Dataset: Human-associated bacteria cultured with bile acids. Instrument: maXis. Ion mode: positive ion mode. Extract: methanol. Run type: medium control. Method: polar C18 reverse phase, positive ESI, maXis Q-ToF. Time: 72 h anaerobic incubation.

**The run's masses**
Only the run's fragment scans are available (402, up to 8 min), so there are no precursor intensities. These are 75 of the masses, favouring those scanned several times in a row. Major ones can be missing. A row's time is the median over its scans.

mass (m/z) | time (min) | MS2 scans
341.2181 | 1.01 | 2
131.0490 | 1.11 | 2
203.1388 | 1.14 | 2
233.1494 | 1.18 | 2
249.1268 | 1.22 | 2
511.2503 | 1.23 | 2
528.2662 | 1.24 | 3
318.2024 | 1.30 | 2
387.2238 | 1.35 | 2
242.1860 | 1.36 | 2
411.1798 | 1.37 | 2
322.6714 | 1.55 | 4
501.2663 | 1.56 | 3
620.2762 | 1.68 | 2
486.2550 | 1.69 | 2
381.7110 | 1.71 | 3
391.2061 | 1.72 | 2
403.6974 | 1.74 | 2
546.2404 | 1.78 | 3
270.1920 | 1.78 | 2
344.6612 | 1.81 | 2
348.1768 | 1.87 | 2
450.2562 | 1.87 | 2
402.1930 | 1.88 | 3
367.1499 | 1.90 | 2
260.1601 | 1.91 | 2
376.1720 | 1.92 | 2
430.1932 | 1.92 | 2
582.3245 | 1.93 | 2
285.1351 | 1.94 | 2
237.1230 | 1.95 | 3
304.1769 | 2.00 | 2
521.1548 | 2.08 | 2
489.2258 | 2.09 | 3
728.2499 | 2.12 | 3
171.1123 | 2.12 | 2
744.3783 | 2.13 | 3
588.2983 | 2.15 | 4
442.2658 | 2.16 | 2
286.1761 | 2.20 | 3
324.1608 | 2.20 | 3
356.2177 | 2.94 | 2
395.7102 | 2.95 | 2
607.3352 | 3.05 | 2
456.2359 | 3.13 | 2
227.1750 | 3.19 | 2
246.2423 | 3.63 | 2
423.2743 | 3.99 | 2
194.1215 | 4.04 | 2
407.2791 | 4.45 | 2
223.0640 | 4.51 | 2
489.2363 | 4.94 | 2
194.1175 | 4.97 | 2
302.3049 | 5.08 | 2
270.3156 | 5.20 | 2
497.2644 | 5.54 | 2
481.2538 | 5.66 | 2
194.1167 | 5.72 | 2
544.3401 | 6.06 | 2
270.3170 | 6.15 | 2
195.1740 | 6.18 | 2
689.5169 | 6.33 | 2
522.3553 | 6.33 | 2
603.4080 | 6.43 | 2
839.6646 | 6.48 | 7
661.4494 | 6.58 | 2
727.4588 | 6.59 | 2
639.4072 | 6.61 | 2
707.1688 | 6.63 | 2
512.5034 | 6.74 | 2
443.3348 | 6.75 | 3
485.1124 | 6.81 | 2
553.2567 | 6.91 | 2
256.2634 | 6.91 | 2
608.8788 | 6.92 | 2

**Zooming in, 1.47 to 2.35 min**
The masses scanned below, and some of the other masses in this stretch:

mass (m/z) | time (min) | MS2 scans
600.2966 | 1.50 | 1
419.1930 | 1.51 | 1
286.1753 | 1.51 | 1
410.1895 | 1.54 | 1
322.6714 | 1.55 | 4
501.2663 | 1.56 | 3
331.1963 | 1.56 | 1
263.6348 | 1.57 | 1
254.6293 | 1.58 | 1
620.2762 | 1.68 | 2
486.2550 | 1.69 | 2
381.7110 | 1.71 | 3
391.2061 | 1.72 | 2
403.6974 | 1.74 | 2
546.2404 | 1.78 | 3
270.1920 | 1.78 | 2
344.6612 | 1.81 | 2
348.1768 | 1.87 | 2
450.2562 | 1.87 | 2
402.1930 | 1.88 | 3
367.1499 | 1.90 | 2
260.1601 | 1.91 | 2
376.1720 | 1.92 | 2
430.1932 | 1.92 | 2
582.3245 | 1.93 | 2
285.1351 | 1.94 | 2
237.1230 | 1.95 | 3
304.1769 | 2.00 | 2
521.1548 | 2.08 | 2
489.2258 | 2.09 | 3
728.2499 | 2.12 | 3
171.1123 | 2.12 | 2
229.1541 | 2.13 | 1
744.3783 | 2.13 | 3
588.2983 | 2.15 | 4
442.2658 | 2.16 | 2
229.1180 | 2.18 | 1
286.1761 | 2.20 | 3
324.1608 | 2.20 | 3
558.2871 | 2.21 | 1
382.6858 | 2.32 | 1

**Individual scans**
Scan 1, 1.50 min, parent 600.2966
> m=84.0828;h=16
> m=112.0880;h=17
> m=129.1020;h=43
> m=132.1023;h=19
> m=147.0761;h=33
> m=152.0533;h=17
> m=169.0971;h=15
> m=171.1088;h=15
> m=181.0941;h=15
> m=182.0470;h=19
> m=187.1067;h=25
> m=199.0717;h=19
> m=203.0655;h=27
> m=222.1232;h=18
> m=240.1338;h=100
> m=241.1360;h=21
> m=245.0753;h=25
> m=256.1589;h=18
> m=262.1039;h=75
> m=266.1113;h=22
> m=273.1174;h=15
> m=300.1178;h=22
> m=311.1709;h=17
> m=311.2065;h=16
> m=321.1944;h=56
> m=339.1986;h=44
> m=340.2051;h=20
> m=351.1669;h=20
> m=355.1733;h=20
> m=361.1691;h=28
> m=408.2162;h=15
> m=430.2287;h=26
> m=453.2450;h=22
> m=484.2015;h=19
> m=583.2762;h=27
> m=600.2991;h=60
Small ions: 147.0761 C5H11N2O3+, 132.1023 C6H14NO2+.

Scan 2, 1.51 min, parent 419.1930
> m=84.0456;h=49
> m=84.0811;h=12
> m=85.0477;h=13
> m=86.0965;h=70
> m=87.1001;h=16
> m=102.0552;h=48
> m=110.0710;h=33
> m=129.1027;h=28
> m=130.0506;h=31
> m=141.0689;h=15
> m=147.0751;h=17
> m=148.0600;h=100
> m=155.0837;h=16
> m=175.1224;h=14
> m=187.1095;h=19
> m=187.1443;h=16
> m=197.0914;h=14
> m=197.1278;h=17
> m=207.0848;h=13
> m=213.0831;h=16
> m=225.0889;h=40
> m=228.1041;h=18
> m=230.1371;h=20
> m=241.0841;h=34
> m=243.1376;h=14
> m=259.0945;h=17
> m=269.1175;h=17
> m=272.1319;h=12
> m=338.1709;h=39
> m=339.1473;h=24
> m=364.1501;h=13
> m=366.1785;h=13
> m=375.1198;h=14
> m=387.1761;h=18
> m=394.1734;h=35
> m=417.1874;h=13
Small ions: 141.0689 C11H9+, 130.0506 C5H8NO3+, 129.1027 C6H13N2O+, 110.0710 C5H8N3+, 102.0552 C4H8NO2+, 86.0965 C5H12N+, 84.0811 C5H10N+.

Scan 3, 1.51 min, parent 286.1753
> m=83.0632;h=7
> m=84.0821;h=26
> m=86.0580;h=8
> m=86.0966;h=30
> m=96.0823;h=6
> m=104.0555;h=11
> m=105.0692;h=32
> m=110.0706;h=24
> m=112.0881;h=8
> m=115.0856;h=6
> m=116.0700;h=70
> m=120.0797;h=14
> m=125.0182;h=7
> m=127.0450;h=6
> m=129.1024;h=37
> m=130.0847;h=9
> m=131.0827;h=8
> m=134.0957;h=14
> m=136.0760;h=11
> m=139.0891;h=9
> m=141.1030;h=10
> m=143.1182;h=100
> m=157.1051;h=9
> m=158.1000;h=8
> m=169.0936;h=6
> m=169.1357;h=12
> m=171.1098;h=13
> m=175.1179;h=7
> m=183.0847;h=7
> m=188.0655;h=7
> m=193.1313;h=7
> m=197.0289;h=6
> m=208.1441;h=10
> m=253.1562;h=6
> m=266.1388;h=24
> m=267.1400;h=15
Ion C13H24N3O4+, likely [M+H]+ of C13H23N3O4; structure open.
Candidates for C13H23N3O4 [M+H]+, with the chance of each:
- Gly-Leu-Pro, CC(C)CC(NC(=O)CN)C(=O)N1CCCC1C(=O)O: 19%
- CC(C)CC(N)C(=O)NCC(=O)N1CCCC1C(=O)O: 14%
- Ala-Val-Pro, CC(N)C(=O)NC(C(=O)N1CCCC1C(=O)O)C(C)C: 6%
- Gly-Ile-Pro, CCC(C)C(NC(=O)CN)C(=O)N1CCCC1C(=O)O: 6%
- something else: 55%
Annotated peaks:
- 86.0966 = C5H12N+
- 105.0692 = C8H9+ loss of C5H15N3O4
- 110.0706 = C5H8N3+ loss of C8H16O4
- 115.0856 = C5H11N2O+ loss of C8H13NO3
- 116.0700 = C5H10NO2+ loss of C8H14N2O2
- 129.1024 = C6H13N2O+ loss of C7H11NO3
- 134.0957 = C9H12N+ loss of C4H12N2O4
- 136.0760 = C8H10NO+ loss of C5H14N2O3
- 141.1030 = C7H13N2O+ loss of C6H11NO3
- 143.1182 = C7H15N2O+ loss of C6H9NO3
- 188.0655 = C6H10N3O4+ loss of C7H14
- 208.1441 = C11H18N3O+ loss of C2H6O3

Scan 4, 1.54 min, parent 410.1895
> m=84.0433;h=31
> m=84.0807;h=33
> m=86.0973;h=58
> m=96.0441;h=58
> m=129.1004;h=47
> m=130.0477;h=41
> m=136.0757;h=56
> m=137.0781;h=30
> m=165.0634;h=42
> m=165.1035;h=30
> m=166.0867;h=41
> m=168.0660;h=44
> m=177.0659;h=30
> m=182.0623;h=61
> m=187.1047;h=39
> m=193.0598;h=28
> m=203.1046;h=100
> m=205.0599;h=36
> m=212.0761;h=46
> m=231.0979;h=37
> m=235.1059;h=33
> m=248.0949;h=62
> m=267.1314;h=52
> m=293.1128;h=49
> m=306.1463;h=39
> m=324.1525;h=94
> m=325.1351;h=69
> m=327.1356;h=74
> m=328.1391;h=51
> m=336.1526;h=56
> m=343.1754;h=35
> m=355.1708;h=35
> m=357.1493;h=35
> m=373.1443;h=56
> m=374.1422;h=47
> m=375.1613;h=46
Small ions: 168.0660 C8H10NO3+, 86.0973 C5H12N+, 84.0807 C5H10N+.

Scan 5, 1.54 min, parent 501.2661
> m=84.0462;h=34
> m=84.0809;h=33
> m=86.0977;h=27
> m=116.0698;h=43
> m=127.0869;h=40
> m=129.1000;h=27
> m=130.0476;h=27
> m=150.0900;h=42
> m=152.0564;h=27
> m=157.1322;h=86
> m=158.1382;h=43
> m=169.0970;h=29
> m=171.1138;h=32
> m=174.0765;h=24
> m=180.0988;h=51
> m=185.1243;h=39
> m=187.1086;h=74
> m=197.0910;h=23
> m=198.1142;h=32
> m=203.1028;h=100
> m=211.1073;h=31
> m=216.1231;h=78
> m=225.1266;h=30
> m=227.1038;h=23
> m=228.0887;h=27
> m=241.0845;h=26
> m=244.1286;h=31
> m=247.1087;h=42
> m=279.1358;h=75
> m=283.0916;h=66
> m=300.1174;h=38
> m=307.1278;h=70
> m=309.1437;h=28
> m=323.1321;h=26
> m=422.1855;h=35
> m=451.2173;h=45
Ion C21H37N6O8+, likely [M+H]+ of C21H36N6O8; structure open. Likely class: Polypeptides. This scan alone may not settle the call.
Candidates for C21H36N6O8 [M+H]+, with the chance of each:
- CC(C)CC(NC(=O)C(C)N)C(=O)NC(CC(N)=O)C(=O)N1CCCC1C(=O)NC(CO)C(=O)O (in silico): 6%
- CCC(C)C(NC(=O)C(C)N)C(=O)NC(CC(N)=O)C(=O)N1CCCC1C(=O)NC(CO)C(=O)O (in silico): 4%
- something else: 90%
Annotated peaks:
- 84.0809 = C5H10N+
- 116.0698 = C5H10NO2+
- 127.0869 = C6H11N2O+
- 150.0900 = C7H10N4+•
- 152.0564 = C5H6N5O+
- 169.0970 = C8H13N2O2+
- 180.0988 = C5H14N3O4+
- 187.1086 = C8H15N2O3+
- 198.1142 = C13H14N2+•
- 211.1073 = C10H15N2O3+
- 225.1266 = C16H17O+
- 228.0887 = C11H10N5O+
- 244.1286 = C10H18N3O4+
- 247.1087 = C13H15N2O3+
- 283.0916 = C12H15N2O6+
- 307.1278 = C15H19N2O5+ loss of C6H18N4O3
- 309.1437 = C15H21N2O5+ loss of C6H16N4O3

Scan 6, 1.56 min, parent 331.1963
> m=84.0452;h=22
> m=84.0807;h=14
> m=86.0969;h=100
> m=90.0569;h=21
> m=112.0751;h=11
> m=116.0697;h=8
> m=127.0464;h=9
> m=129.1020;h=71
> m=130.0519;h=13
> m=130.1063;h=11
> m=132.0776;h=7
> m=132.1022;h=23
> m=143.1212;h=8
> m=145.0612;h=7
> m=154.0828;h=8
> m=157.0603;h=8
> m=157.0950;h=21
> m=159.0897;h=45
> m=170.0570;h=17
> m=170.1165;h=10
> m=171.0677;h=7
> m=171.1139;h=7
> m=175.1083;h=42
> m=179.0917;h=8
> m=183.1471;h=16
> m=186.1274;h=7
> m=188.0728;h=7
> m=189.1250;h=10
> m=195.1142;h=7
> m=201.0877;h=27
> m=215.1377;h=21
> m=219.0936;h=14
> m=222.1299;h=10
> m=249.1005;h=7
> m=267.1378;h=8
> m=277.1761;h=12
Tentative composition C14H27N4O5+. This scan alone may not settle the call.
Candidates for C14H26N4O5 [M+H]+, with the chance of each:
- Leu-Gln-Ala, CC(C)CC(N)C(=O)NC(CCC(N)=O)C(=O)NC(C)C(=O)O: 9%
- Ile-Gln-Ala, CCC(C)C(N)C(=O)NC(CCC(N)=O)C(=O)NC(C)C(=O)O: 5%
- something else: 86%
Annotated peaks:
- 84.0452 = C4H6NO+
- 84.0807 = C5H10N+
- 86.0969 = C5H12N+
- 112.0751 = C6H10NO+
- 116.0697 = C5H10NO2+
- 129.1020 = C6H13N2O+
- 130.0519 = C8H6N2+•
- 132.0776 = C4H10N3O2+ loss of C10H17NO3
- 132.1022 = C6H14NO2+ loss of C8H13N3O3
- 145.0612 = C5H9N2O3+ loss of C9H18N2O2
- 154.0828 = C3H12N3O4+ loss of C11H15NO
- 157.0603 = C6H9N2O3+ loss of C8H18N2O2
- 175.1083 = C7H15N2O3+ loss of C7H12N2O2
- 186.1274 = C13H16N+
- 201.0877 = C8H13N2O4+ loss of C6H14N2O
- 215.1377 = C10H19N2O3+ loss of C4H8N2O2
- 277.1761 = C12H25N2O5+ loss of C2H2N2

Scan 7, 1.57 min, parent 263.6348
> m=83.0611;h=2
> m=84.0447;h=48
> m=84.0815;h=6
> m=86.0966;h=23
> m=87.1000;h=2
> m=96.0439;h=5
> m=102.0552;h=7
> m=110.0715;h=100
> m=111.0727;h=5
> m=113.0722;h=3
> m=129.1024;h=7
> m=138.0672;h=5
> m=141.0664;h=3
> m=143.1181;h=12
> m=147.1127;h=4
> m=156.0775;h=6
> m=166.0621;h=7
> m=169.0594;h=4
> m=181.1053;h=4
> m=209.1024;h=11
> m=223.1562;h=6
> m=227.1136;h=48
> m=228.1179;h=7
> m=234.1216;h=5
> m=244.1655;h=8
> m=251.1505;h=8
Unassigned.

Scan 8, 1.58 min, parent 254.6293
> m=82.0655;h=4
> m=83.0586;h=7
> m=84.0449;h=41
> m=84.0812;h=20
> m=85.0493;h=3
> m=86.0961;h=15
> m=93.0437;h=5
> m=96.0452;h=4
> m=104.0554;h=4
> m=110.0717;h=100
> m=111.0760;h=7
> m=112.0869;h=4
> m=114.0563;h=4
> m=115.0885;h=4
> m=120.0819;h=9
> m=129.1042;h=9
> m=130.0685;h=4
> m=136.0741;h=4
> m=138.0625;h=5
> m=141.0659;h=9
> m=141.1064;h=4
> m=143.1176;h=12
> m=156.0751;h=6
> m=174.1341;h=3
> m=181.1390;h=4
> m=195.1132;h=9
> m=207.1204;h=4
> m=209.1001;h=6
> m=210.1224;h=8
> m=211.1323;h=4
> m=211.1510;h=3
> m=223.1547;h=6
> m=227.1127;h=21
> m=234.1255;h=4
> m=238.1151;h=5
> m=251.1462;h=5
Not annotated.

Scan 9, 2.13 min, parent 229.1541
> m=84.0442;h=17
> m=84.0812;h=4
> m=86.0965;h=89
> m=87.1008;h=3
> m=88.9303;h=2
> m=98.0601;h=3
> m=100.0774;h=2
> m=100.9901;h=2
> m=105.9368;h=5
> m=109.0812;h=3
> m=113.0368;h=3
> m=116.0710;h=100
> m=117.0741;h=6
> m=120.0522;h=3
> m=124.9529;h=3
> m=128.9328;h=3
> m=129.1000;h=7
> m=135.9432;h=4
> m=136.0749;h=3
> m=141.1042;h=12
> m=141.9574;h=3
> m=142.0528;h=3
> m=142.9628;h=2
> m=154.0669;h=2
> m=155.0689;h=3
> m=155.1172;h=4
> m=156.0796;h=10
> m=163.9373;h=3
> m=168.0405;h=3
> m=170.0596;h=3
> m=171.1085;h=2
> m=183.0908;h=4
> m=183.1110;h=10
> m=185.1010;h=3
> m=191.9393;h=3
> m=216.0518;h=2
Ion C11H21N2O3+, likely [M+H]+ of C11H20N2O3; structure open. This scan alone may not settle the call.
Annotated peaks:
- 84.0442 = C4H6NO+ loss of C7H15NO2
- 84.0812 = C5H10N+ loss of C6H11NO3
- 86.0965 = C5H12N+ loss of C6H9NO3
- 116.0710 = C5H10NO2+ loss of C6H11NO

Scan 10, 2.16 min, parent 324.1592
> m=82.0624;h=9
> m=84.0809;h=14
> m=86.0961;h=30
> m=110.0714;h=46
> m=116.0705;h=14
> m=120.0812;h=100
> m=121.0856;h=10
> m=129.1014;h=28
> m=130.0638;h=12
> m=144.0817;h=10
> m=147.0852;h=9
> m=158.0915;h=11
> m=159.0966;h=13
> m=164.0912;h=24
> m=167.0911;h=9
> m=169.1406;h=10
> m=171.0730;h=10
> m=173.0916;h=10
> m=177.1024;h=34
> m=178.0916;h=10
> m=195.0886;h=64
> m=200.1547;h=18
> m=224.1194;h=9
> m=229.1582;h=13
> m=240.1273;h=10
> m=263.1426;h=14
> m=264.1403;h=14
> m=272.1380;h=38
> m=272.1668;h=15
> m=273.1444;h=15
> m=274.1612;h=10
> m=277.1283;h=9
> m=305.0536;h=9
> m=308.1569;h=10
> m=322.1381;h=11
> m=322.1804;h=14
Tentative composition C20H22NO3+. This scan alone may not settle the call.

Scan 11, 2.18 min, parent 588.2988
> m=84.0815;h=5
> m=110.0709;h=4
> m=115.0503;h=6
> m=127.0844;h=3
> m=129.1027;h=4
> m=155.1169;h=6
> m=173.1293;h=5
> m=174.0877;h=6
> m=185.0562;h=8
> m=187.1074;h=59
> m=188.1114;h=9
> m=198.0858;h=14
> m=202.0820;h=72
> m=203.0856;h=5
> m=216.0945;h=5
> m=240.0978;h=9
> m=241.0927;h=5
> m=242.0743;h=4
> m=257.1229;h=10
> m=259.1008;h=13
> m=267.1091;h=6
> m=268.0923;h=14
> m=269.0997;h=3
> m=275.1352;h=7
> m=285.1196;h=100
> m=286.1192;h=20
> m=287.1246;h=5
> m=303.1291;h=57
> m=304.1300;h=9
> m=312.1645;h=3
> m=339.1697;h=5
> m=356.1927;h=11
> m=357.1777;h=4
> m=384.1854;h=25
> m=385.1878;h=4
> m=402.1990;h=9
Ion C24H42N7O10+, likely [M+H]+ of C24H41N7O10; structure open.
Annotated peaks:
- 84.0815 = C5H10N+
- 115.0503 = C4H7N2O2+
- 129.1027 = C6H13N2O+
- 173.1293 = C8H17N2O2+
- 174.0877 = C6H12N3O3+
- 187.1074 = C8H15N2O3+
- 202.0820 = C7H12N3O4+
- 267.1091 = C11H15N4O4+
- 268.0923 = C11H14N3O5+
- 275.1352 = C10H19N4O5+
- 286.1192 = C15H16N3O3+
- 402.1990 = C16H28N5O7+ loss of C8H14N2O3

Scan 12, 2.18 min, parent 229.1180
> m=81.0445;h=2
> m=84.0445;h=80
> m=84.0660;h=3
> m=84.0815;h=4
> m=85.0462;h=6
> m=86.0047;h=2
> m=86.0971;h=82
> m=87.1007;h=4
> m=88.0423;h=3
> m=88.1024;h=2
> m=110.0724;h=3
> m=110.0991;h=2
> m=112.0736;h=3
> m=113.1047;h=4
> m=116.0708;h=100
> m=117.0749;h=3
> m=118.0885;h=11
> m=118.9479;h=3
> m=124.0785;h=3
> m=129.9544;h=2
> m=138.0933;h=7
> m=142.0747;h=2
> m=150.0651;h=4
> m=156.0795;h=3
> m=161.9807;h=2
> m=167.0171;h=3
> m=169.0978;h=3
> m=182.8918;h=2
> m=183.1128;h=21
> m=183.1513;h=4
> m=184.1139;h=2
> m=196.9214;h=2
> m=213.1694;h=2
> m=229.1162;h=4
Ion C10H17N2O4+, likely [M+H]+ of C10H16N2O4; structure open.
Annotated peaks:
- 84.0445 = C4H6NO+ loss of C6H11NO3
- 84.0815 = C5H10N+ loss of C5H7NO4
- 86.0971 = C5H12N+ loss of C5H5NO4
- 116.0708 = C5H10NO2+ loss of C5H7NO2
- 183.1128 = C9H15N2O2+ loss of CH2O2
- 229.1162 = C10H17N2O4+ (precursor)

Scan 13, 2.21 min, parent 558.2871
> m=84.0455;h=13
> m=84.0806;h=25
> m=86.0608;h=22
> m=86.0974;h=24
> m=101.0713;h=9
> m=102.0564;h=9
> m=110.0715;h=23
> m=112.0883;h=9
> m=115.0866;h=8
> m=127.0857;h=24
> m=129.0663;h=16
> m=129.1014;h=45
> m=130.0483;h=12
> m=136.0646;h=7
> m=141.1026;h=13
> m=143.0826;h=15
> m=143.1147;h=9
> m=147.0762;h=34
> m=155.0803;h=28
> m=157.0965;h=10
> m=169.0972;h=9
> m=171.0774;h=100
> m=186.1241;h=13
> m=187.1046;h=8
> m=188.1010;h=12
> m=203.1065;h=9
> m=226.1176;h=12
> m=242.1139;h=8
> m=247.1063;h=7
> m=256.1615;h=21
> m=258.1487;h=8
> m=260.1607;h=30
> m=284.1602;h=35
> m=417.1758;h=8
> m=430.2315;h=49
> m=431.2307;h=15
Ion C23H40N7O9+, likely [M+H]+ of C23H39N7O9; structure open. This scan alone may not settle the call.
Annotated peaks:
- 84.0806 = C5H10N+
- 86.0608 = C4H8NO+
- 86.0974 = C5H12N+
- 101.0713 = C4H9N2O+
- 110.0715 = C5H8N3+
- 115.0866 = C5H11N2O+
- 127.0857 = C6H11N2O+
- 129.0663 = C5H9N2O2+
- 129.1014 = C6H13N2O+
- 141.1026 = C7H13N2O+
- 147.0762 = C5H11N2O3+
- 155.0803 = C5H9N5O+•
- 157.0965 = C7H13N2O2+
- 169.0972 = C8H13N2O2+
- 171.0774 = C7H11N2O3+
- 186.1241 = C8H16N3O2+
- 203.1065 = C13H15O2+
- 226.1176 = C10H16N3O3+
- 256.1615 = C7H22N5O5+
- 258.1487 = C16H20NO2+
- 417.1758 = C20H25N4O6+
- 431.2307 = C22H31N4O5+

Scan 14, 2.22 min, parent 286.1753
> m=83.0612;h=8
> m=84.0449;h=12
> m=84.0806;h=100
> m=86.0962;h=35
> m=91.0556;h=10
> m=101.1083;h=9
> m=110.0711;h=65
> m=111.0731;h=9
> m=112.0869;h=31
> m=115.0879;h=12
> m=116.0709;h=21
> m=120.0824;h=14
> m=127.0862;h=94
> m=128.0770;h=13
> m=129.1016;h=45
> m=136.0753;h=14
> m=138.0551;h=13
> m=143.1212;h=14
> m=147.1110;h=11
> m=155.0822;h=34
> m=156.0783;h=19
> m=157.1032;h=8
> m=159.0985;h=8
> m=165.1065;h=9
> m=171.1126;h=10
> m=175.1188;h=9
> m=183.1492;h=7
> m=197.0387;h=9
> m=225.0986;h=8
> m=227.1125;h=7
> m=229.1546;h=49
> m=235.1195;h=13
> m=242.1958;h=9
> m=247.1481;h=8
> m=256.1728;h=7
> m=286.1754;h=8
Ion C13H24N3O4+, likely [M+H]+ of C13H23N3O4; structure open. This scan alone may not settle the call.
Candidates for C13H23N3O4 [M+H]+, with the chance of each:
- Gly-Pro-Ile, CCC(C)C(NC(=O)C1CCCN1C(=O)CN)C(=O)O: 11%
- Gly-Pro-Leu, CC(C)CC(NC(=O)C1CCCN1C(=O)CN)C(=O)O: 6%
- something else: 83%
Annotated peaks:
- 83.0612 = C4H7N2+
- 84.0449 = C4H6NO+
- 84.0806 = C5H10N+
- 86.0962 = C5H12N+
- 110.0711 = C5H8N3+ loss of C8H16O4
- 112.0869 = C5H10N3+ loss of C8H14O4
- 116.0709 = C5H10NO2+ loss of C8H14N2O2
- 127.0862 = C6H11N2O+ loss of C7H13NO3
- 129.1016 = C6H13N2O+ loss of C7H11NO3
- 136.0753 = C8H10NO+ loss of C5H14N2O3
- 138.0551 = C7H8NO2+ loss of C6H16N2O2
- 155.0822 = C7H11N2O2+ loss of C6H13NO2
- 171.1126 = C8H15N2O2+ loss of C5H9NO2
- 183.1492 = C10H19N2O+ loss of C3H5NO3
- 229.1546 = C11H21N2O3+ loss of C2H3NO
- 235.1195 = C13H17NO3+•
- 286.1754 = C13H24N3O4+ (precursor)

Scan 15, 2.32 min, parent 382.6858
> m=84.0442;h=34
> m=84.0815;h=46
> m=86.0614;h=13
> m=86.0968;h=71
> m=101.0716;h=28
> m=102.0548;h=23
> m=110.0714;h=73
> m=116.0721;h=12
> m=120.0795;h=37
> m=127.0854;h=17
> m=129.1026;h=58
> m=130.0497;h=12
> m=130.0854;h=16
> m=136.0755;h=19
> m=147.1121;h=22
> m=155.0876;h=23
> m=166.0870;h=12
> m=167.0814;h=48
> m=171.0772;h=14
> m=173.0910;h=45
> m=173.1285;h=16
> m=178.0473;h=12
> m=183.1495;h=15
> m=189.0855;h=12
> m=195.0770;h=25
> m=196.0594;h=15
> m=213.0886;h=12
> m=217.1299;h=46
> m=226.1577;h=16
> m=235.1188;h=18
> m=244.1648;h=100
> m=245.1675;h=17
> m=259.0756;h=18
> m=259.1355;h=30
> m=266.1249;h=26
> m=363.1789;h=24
Small ions: 166.0870 C9H12NO2+, 147.1121 C6H15N2O2+, 130.0497 C5H8NO3+, 129.1026 C6H13N2O+, 102.0548 C4H8NO2+, 101.0716 C4H9N2O+, 86.0968 C5H12N+, 84.0815 C5H10N+, 84.0442 C4H6NO+.

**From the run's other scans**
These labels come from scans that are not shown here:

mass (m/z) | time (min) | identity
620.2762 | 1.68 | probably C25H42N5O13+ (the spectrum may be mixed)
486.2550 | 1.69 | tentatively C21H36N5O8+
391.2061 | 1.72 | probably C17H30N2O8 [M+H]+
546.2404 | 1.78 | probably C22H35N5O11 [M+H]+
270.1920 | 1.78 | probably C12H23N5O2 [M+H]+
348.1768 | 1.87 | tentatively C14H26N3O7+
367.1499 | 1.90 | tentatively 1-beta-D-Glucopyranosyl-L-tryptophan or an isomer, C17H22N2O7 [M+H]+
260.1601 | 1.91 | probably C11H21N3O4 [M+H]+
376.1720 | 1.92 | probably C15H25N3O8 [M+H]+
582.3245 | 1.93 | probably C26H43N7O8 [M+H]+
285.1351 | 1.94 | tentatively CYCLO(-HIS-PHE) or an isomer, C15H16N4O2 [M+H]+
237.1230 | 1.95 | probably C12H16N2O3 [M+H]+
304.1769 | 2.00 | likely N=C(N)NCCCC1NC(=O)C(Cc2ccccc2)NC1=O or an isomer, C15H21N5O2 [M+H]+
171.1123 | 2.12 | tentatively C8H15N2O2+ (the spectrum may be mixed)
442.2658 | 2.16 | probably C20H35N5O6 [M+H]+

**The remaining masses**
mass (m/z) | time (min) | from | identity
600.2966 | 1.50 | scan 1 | no label
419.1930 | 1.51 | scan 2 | no label
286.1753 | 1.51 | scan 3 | probably C13H23N3O4 [M+H]+
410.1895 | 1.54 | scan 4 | no label
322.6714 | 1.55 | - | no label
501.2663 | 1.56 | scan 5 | probably C21H36N6O8 [M+H]+
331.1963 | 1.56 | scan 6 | tentatively C14H27N4O5+
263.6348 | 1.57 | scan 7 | no label
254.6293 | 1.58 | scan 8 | no label
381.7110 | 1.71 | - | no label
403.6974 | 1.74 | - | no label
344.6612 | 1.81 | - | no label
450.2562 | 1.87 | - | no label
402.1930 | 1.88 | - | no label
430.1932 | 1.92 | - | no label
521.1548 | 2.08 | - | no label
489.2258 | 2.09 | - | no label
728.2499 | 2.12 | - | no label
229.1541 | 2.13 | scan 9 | probably C11H20N2O3 [M+H]+
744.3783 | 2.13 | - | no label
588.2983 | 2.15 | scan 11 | probably C24H41N7O10 [M+H]+
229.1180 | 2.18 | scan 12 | probably C10H16N2O4 [M+H]+
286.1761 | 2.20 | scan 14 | probably C13H23N3O4 [M+H]+
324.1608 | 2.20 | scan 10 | tentatively C20H22NO3+
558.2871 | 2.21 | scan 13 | probably C23H39N7O9 [M+H]+
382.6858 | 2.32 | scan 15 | no label